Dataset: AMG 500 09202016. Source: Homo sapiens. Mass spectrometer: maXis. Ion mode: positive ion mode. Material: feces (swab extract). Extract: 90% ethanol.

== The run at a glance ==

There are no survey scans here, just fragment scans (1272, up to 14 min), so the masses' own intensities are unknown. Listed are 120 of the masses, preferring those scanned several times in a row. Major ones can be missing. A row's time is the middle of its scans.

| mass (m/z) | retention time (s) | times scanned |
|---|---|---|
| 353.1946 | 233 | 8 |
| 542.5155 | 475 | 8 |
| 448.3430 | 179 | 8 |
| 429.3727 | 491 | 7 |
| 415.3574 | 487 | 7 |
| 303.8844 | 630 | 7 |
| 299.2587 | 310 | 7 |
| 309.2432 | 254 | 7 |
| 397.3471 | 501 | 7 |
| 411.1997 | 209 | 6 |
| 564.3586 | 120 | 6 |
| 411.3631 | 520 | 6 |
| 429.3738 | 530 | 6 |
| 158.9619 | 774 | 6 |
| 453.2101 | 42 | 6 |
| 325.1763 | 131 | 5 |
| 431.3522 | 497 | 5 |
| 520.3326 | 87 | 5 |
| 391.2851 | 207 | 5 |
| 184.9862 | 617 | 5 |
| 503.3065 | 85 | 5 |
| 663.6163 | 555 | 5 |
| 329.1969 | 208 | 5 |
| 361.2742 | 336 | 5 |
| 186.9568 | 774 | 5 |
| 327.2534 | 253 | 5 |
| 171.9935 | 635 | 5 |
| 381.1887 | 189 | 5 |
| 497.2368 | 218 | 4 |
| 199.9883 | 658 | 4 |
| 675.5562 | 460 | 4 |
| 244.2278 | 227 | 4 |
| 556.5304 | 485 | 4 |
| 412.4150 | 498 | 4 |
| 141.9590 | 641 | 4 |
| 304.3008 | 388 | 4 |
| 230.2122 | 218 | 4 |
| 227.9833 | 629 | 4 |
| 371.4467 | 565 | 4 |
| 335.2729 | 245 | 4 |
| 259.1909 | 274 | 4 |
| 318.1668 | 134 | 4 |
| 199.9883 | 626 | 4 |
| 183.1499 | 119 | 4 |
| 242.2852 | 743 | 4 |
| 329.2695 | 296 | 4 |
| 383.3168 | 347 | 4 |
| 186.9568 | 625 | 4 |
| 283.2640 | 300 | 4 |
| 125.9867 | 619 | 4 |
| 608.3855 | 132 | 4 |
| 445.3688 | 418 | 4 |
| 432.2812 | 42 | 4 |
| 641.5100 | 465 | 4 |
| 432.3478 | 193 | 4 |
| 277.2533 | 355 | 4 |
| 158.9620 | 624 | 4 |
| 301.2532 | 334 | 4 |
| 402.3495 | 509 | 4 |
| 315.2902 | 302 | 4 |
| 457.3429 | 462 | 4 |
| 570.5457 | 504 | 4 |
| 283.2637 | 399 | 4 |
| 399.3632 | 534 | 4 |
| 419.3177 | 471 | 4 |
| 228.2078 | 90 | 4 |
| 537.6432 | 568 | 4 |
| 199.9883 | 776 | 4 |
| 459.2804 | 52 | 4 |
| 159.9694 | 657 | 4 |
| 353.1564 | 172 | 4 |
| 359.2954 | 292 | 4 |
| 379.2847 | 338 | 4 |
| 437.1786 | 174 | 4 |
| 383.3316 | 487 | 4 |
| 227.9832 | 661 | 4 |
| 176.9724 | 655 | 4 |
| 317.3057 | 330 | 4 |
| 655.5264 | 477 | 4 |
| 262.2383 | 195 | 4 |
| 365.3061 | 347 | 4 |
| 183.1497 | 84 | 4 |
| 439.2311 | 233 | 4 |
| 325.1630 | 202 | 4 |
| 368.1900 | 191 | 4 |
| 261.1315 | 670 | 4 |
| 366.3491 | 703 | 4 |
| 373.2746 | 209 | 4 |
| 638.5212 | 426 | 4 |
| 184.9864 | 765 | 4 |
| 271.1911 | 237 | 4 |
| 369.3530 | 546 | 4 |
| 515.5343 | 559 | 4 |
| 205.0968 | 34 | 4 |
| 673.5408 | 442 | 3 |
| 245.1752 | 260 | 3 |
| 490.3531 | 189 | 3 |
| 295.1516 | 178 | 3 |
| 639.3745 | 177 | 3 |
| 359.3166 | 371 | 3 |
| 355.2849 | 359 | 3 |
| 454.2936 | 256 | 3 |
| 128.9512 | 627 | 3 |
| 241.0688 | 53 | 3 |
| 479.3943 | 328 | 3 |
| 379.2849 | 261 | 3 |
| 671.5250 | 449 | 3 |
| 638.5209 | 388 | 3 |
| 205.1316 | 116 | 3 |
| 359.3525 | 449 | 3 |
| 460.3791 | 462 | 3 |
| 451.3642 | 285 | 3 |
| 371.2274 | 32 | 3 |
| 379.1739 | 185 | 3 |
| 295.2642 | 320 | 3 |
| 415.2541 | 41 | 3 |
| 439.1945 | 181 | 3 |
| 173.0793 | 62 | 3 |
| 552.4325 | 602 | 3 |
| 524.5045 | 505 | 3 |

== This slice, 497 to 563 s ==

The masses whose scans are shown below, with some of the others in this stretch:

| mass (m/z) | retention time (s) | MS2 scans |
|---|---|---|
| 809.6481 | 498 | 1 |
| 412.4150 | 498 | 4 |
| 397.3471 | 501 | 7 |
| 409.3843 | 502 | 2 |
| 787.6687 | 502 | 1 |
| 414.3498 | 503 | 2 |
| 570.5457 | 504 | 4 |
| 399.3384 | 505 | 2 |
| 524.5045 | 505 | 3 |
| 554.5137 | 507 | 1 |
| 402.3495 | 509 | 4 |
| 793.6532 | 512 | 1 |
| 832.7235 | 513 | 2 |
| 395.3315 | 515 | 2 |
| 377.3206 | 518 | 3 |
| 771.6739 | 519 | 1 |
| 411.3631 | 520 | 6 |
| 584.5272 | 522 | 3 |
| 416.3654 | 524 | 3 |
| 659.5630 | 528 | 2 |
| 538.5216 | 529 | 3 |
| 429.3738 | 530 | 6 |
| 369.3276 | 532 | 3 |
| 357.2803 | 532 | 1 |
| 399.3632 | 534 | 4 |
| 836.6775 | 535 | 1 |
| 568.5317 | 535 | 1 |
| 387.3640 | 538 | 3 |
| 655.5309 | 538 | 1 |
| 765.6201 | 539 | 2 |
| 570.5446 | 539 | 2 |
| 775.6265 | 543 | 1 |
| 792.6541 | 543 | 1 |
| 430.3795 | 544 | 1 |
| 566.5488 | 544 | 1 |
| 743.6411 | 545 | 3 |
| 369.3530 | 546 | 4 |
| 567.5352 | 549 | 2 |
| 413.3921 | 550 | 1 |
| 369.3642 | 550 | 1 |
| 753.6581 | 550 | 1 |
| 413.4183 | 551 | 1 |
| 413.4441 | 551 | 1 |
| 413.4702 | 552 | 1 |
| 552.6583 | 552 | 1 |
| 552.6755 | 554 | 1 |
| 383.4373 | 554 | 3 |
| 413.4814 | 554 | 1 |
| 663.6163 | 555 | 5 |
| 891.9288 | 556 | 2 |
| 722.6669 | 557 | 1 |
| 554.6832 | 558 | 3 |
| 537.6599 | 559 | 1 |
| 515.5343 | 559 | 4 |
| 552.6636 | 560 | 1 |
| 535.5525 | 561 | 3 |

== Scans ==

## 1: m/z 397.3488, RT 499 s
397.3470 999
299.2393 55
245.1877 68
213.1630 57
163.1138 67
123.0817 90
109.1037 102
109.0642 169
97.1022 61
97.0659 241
Ion formula C28H45O+; adduct and structure open. A better scan would help confirm this.

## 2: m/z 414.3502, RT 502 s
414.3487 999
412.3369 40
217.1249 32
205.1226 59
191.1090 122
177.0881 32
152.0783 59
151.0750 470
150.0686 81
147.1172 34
Low-mass fragments fit 147.1172 C11H15+. Candidate ion formulas, none certain: C24H49NO2P+, score 0.12. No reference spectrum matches.

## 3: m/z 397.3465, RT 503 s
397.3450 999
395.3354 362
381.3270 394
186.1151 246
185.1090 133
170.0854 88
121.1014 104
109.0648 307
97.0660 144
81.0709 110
Ion formula C28H45O+; adduct and structure open. A better scan would help confirm this.

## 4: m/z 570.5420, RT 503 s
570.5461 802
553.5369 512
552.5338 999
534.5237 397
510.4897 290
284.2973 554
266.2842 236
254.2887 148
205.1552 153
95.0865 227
Precursor loses H2O to 552.5338, 2 H2O to 534.5237. Low-mass fragments fit 95.0865 C7H11+. No confident formula. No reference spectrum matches.

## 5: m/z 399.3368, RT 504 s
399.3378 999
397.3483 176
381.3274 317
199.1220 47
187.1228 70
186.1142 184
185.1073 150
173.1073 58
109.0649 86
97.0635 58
Precursor loses H2O to 381.3274. Low-mass fragments fit 173.1073 C11H13N2+. No confident formula. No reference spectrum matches.

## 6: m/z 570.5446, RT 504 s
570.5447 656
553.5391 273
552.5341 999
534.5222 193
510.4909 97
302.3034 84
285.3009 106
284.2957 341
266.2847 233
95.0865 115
A weak lead: Cer 35:0;O3, C35H71NO4, [M+H]+. Confidence 0.51.
Peaks: m/z 570.5447 C35H72NO4+ precursor; m/z 552.5341 C35H70NO3+ loss of H2O; m/z 510.4909 C32H64NO3+ loss of C3H8O; m/z 284.2957 C18H38NO+; m/z 266.2847 C18H36N+; m/z 95.0865 C7H11+

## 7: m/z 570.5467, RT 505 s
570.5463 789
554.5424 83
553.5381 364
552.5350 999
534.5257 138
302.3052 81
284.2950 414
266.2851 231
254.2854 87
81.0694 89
A weak lead: Cer 35:0;O3, C35H71NO4, [M+H]+. Confidence 0.51.
Peaks: m/z 570.5463 C35H72NO4+ precursor; m/z 552.5350 C35H70NO3+ loss of H2O; m/z 534.5257 C35H68NO2+ loss of 2 H2O; m/z 302.3052 C18H40NO2+; m/z 284.2950 C18H38NO+; m/z 266.2851 C18H36N+; m/z 254.2854 C17H36N+; m/z 81.0694 C6H9+

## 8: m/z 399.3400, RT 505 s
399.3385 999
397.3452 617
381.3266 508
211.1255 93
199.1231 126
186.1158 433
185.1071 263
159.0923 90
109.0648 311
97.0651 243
Low-mass fragments fit 159.0923 C10H11N2+. No confident formula. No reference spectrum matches.

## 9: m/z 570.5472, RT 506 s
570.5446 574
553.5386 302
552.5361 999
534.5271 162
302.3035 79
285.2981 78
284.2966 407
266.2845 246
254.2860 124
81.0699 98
A weak lead: Cer 35:0;O3, C35H71NO4, [M+H]+. Confidence 0.52.
Peaks: m/z 570.5446 C35H72NO4+ precursor; m/z 552.5361 C35H70NO3+ loss of H2O; m/z 534.5271 C35H68NO2+ loss of 2 H2O; m/z 284.2966 C18H38NO+; m/z 266.2845 C18H36N+; m/z 254.2860 C17H36N+; m/z 81.0699 C6H9+

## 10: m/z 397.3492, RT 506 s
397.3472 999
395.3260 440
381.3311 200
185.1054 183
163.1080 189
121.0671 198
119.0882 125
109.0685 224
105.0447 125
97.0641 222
Best ion formula, uncertain: C28H45O+. A better scan would help confirm this. Much of the strong signal is not assigned to this ion.

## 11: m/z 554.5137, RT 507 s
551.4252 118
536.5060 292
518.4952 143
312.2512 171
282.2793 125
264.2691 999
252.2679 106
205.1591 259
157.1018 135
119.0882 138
Likely the lipid Cer 34:1;O3 (C34H67NO4, [M+H]+). Confidence 0.75.
Peaks: m/z 536.5060 C34H66NO3+ loss of H2O; m/z 518.4952 C34H64NO2+ loss of 2 H2O; m/z 282.2793 C18H36NO+; m/z 264.2691 C18H34N+; m/z 252.2679 C17H34N+; m/z 205.1591 C14H21O+; m/z 157.1018 C12H13+

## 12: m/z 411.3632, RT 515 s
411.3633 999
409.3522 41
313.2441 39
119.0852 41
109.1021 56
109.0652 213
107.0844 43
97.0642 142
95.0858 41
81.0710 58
Best ion formula, uncertain: C29H47O+. Confidence 0.64.
Peaks: m/z 411.3633 C29H47O+ precursor; m/z 119.0852 C9H11+; m/z 109.1021 C8H13+; m/z 109.0652 C7H9O+; m/z 97.0642 C6H9O+; m/z 95.0858 C7H11+; m/z 81.0710 C6H9+
Chance of each structure for C29H46O [M+H]+: Stigmasta-4,22-dien-3-one, CCC(C=CC(C)C1CCC2C3CCC4=CC(=O)CCC4(C)C3CCC12C)C(C)C, p=0.15; CC(C)=C(C)CCC(C)C1CCC2C3C(C)CC4=CC(=O)CCC4(C)C3CCC12C, p=0.09; C=C(CCC(C)C1CCC2C3CCC4=CC(=O)CCC4(C)C3CCC12C)C(C)CC, p=0.04; CC=C(CCC(C)C1CCC2C3CCC4=CC(=O)CCC4(C)C3CCC12C)C(C)C, p=0.04; C=C(CCC(C)C1CCC2C3CCC4=CC(=O)CCC4(C)C3CCC12C)C(C)(C)C, p=0.04; not listed, p=0.64

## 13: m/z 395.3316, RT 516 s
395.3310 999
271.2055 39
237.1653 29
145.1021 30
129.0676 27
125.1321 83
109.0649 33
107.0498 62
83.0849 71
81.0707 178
Best ion formula, uncertain: C28H43O+. Confidence 0.59.
Peaks: m/z 395.3310 C28H43O+ precursor; m/z 271.2055 C19H27O+ loss of C9H16; m/z 237.1653 C18H21+ loss of C10H22O; m/z 145.1021 C11H13+; m/z 125.1321 C9H17+; m/z 109.0649 C7H9O+; m/z 107.0498 C7H7O+; m/z 83.0849 C6H11+; m/z 81.0707 C6H9+
Chance of each structure for C28H42O [M+H]+: CC(C)C(C)C=CC(C)C1CCC2C3=CC(=O)C45CC4CCC5(C)C3CCC21C, p=0.13; CC(C)C(C)C=CC(C)C1CCC2C3C=CC4=CC(=O)CCC4(C)C3CCC12C, p=0.08; C=CC(C)CCCC(C)C1CCC2C3C=CC4=CC(=O)CCC4(C)C3CCC12C, p=0.07; C=CCOc1ccc(C2CCC3CC(C4CCC(CCC)CC4)CCC3C2)cc1, p=0.04; CC(C)C(C)C=CC(C)C1CCC2C1CCC1C3(C)CCC(=O)C=C3C=CC21C, p=0.04; not listed, p=0.64

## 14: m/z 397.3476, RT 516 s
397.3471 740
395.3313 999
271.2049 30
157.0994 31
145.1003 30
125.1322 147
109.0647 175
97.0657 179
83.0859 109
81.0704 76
C28H45O+; most likely C28H44O as [M+H]+. No structure assigned.

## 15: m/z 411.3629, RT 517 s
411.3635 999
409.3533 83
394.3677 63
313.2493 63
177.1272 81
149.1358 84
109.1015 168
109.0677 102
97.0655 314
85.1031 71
Best ion formula, uncertain: C29H47O+.

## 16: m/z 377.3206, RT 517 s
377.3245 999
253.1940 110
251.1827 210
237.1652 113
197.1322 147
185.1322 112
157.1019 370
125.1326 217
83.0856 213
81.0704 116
Candidate ion formulas, none certain: C28H41+, score 0.70. Under C28H41+: assigned product ions: 237.1652 C18H21+, 197.1322 C15H17+, 185.1322 C14H17+, 157.1019 C12H13+, 125.1326 C9H17+, 83.0856 C6H11+, 81.0704 C6H9+. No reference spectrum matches.

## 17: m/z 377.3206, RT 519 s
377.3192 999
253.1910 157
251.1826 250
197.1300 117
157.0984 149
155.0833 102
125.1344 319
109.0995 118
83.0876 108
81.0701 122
Low-mass fragments fit 81.0701 C6H9+. No confident formula. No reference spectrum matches.

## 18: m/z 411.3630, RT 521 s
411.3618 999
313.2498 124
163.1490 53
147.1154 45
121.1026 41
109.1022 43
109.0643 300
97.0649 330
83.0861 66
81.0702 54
C29H47O+; most likely C29H46O as [M+H]+. No structure assigned. Confidence 0.71.
Peaks: m/z 411.3618 C29H47O+ precursor; m/z 163.1490 C12H19+; m/z 121.1026 C9H13+; m/z 109.1022 C8H13+; m/z 109.0643 C7H9O+; m/z 97.0649 C6H9O+; m/z 83.0861 C6H11+; m/z 81.0702 C6H9+
Chance of each structure for C29H46O [M+H]+: Stigmasta-4,22-dien-3-one, CCC(C=CC(C)C1CCC2C3CCC4=CC(=O)CCC4(C)C3CCC12C)C(C)C, p=0.20; CCC(=CCC(C)C)C(C)C1CCC2C3CCC4=CC(=O)CCC4(C)C3CCC12C, p=0.08; C=C(CCC(C)C1CCC2C3CCC4=CC(=O)CCC4(C)C3CCC12C)C(C)(C)C, p=0.06; C=C(C)C(C)(C)CCC(C)C1CCC2C3CCC4=CC(=O)CCC4(C)C3CCC12C, p=0.05; not listed, p=0.61

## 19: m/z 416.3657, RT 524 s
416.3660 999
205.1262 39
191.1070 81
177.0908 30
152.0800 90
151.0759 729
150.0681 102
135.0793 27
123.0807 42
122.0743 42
Candidate ion formulas, none certain: C24H51NO2P+, score 0.09. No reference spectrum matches.

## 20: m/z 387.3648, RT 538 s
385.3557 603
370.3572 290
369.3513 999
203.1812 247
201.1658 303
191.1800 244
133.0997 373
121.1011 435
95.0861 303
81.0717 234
Best ion formula, uncertain: C27H47O+.

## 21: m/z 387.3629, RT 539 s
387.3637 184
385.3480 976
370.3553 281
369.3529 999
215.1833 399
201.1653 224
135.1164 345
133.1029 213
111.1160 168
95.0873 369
Ion formula C27H47O+; adduct and structure open.

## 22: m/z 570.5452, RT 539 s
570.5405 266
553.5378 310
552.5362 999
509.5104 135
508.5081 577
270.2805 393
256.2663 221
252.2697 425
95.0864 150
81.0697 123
C35H72NO4+; most likely C35H71NO4 as [M+H]+. No structure assigned. Confidence 0.94.
Peaks: m/z 552.5362 C35H70NO3+ loss of H2O; m/z 508.5081 C33H66NO2+ loss of C2H6O2; m/z 270.2805 C17H36NO+; m/z 252.2697 C17H34N+; m/z 95.0864 C7H11+; m/z 81.0697 C6H9+

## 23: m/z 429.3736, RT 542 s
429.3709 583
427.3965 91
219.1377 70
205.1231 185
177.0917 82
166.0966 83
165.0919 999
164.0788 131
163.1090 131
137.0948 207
Candidate ion formulas, none certain: C29H49O2+, score 0.72. Under C29H49O2+: assigned ions: 219.1377 C14H19O2+, 205.1231 C13H17O2+, 177.0917 C11H13O2+, 165.0919 C10H13O2+. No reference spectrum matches.

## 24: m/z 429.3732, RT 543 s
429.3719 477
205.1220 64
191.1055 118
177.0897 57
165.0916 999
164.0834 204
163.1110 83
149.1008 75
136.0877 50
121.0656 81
Ion formula C29H49O2+; adduct and structure open. A better scan would help confirm this. Confidence 0.97.
Peaks: m/z 429.3719 C29H49O2+ precursor; m/z 205.1220 C13H17O2+; m/z 165.0916 C10H13O2+; m/z 164.0834 C10H12O2+•; m/z 121.0656 C8H9O+

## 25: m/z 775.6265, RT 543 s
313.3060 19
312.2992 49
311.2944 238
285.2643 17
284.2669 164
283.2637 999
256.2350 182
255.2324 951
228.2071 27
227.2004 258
Best ion formula, uncertain: C44H87O10+. Another ion of the same compound would help confirm this. Confidence 0.68.
Peaks: m/z 311.2944 C20H39O2+; m/z 283.2637 C18H35O2+; m/z 255.2324 C16H31O2+; m/z 227.2004 C14H27O2+

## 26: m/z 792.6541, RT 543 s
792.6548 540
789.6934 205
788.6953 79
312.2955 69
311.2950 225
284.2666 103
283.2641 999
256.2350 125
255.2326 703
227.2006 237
Tentatively CCCCCCCCCCCCCCCCCC(=O)OCCOCCOCCOCCOCCOCCOCCOC(=O)CCCCCCCCCCC or a related isomer (C44H86O10, [M+NH4]+). Confidence 0.55.
Peaks: m/z 792.6548 C44H90NO10+ precursor; m/z 311.2950 C20H39O2+; m/z 283.2641 C18H35O2+; m/z 255.2326 C16H31O2+; m/z 227.2006 C14H27O2+

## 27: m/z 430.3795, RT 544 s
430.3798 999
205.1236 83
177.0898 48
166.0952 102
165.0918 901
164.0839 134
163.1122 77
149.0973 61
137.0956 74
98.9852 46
Best ion formula, uncertain: C29H49O2+. The selected precursor is its M+1 isotope peak. Confidence 0.74.

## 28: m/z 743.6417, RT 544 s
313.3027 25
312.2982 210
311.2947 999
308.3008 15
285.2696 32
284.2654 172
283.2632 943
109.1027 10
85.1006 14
Best ion formula, uncertain: C44H87O8+. Confidence 0.68.
Peaks: m/z 311.2947 C20H39O2+; m/z 283.2632 C18H35O2+
Chance of each structure for C44H86O8 [M+H]+: CCCCCCCCCCCCCCCCCC(=O)OCCOCCOCCOCCOCCOC(=O)CCCCCCCCCCCCCCC, p=0.45; not listed, p=0.55

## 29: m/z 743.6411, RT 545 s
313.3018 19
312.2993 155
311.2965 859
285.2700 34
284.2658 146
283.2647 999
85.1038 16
Best ion formula, uncertain: C44H87O8+. Confidence 0.68.
Peaks: m/z 311.2965 C20H39O2+; m/z 283.2647 C18H35O2+
Chance of each structure for C44H86O8 [M+H]+: CCCCCCCCCCCCCCCCCC(=O)OCCOCCOCCOCCOCCOC(=O)CCCCCCCCCCCCCCC, p=0.45; not listed, p=0.55

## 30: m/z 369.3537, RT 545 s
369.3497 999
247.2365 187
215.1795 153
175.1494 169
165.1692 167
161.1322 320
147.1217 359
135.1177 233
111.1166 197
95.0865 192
Low-mass fragments fit 161.1322 C12H17+, 135.1177 C10H15+, 111.1166 C8H15+, 95.0865 C7H11+. No confident formula. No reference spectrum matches.

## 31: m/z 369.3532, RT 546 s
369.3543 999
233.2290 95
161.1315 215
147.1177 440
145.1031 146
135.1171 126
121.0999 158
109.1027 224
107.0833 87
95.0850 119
Ion formula C27H45+; adduct and structure open.

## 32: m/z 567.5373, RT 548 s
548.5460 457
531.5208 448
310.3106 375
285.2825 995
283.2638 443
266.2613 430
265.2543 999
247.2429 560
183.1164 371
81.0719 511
Best ion formula, uncertain: C36H71O4+. Much of the strong signal is not assigned to this ion.

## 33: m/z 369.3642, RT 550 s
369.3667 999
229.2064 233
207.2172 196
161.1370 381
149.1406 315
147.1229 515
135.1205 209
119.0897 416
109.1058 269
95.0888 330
Low-mass fragments fit 149.1406 C5H17N4O+. No confident formula. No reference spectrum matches.

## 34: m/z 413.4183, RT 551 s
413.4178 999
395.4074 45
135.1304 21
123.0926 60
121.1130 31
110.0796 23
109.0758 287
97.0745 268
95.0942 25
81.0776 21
Precursor loses H2O to 395.4074. Low-mass fragments fit 123.0926 C7H11N2+, 109.0758 C6H9N2+. No confident formula. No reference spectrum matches.

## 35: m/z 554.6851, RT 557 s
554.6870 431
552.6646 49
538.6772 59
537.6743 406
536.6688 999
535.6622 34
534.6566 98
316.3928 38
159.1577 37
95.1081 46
Likely inorganic or metal-containing ion. Confidence 0.80.

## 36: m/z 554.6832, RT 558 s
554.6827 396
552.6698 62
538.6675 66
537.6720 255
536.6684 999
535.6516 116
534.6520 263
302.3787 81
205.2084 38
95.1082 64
Likely inorganic or metal-containing ion. Confidence 0.80.

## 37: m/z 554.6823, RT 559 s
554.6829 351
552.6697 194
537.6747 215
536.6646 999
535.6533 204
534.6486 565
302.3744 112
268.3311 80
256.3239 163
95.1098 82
Likely inorganic or metal-containing ion. A better scan would help confirm this. Confidence 0.77.

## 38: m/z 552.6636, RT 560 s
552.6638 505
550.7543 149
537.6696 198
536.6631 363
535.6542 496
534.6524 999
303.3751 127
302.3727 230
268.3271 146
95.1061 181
Precursor loses H2O to 534.6524. No confident formula. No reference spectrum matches.

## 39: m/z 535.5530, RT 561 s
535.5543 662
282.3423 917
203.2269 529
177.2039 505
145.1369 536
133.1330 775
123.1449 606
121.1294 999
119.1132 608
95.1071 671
Low-mass fragments fit 133.1330 C6H17N2O+. No confident formula. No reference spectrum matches.

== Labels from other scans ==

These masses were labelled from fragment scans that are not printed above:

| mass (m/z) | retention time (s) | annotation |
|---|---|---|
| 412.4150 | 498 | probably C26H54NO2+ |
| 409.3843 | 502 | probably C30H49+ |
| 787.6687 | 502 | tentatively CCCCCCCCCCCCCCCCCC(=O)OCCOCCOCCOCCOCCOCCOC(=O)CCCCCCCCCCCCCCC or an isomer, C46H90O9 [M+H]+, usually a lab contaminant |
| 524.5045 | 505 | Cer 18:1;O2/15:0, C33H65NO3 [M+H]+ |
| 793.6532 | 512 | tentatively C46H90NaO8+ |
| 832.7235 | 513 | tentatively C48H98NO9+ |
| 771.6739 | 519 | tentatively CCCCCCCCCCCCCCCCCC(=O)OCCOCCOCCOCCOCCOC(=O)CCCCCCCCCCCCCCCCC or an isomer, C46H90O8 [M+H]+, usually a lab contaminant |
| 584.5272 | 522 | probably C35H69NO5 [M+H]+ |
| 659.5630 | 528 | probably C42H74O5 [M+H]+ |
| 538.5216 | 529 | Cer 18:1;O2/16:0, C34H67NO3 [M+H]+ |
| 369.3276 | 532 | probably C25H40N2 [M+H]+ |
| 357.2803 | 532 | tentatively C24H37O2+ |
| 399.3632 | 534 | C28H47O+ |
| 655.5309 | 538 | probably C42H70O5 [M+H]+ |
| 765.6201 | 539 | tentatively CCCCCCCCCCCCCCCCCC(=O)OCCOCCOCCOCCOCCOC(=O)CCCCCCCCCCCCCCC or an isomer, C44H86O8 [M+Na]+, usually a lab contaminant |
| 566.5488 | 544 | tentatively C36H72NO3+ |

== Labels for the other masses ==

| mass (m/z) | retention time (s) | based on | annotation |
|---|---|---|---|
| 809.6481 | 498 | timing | probably [M+Na]+ of the molecule that gives 787.6687 (C46H90O9), usually a lab contaminant |
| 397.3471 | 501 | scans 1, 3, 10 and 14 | probably C28H44O [M+H]+ |
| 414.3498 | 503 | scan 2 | unknown |
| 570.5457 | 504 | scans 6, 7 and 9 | tentatively Cer 35:0;O3, C35H71NO4 [M+H]+ |
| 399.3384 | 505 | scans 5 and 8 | unknown |
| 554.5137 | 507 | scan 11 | likely Cer 34:1;O3, C34H67NO4 [M+H]+ |
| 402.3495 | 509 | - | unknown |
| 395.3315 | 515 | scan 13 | tentatively C28H43O+ |
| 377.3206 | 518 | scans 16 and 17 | unknown |
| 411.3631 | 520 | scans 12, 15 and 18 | probably C29H46O [M+H]+ |
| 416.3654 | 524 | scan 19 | unknown |
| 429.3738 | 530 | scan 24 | probably C29H49O2+ |
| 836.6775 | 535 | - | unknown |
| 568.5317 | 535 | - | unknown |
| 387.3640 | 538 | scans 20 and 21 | tentatively C27H47O+ |
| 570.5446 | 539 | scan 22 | probably C35H71NO4 [M+H]+ |
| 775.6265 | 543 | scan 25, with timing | probably [M+H]+ of the molecule that gives 792.6541 (C44H86O10), usually a lab contaminant |
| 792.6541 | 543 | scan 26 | tentatively CCCCCCCCCCCCCCCCCC(=O)OCCOCCOCCOCCOCCOCCOCCOC(=O)CCCCCCCCCCC or an isomer, C44H86O10 [M+NH4]+, usually a lab contaminant |
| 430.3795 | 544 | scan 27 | perhaps an isotope peak of C29H49O2+ |
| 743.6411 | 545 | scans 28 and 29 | tentatively C44H87O8+ |
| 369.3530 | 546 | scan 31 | probably C27H45+ |
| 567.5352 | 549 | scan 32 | tentatively C36H71O4+ (the spectrum may be mixed) |
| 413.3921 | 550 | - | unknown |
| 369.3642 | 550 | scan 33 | unknown |
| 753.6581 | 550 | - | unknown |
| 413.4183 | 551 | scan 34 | unknown |
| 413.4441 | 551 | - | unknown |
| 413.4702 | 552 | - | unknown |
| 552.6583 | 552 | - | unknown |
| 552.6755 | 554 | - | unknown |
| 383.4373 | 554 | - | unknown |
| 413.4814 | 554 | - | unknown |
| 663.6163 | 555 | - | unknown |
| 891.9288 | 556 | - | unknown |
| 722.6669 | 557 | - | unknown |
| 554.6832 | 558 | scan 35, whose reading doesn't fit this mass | unknown |
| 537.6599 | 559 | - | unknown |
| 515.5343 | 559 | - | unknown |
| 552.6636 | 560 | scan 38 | unknown |
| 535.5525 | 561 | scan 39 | unknown |

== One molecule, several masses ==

- At 502 s, 2 masses probably come from one molecule, tentatively CCCCCCCCCCCCCCCCCC(=O)OCCOCCOCCOCCOCCOCCOC(=O)CCCCCCCCCCCCCCC or an isomer (C46H90O9), usually a lab contaminant: 787.6687 [M+H]+ and 809.6481 [M+Na]+.
- At 543 s, 2 masses probably come from one molecule, tentatively CCCCCCCCCCCCCCCCCC(=O)OCCOCCOCCOCCOCCOCCOCCOC(=O)CCCCCCCCCCC or an isomer (C44H86O10), usually a lab contaminant: 792.6541 [M+NH4]+ and 775.6265 [M+H]+.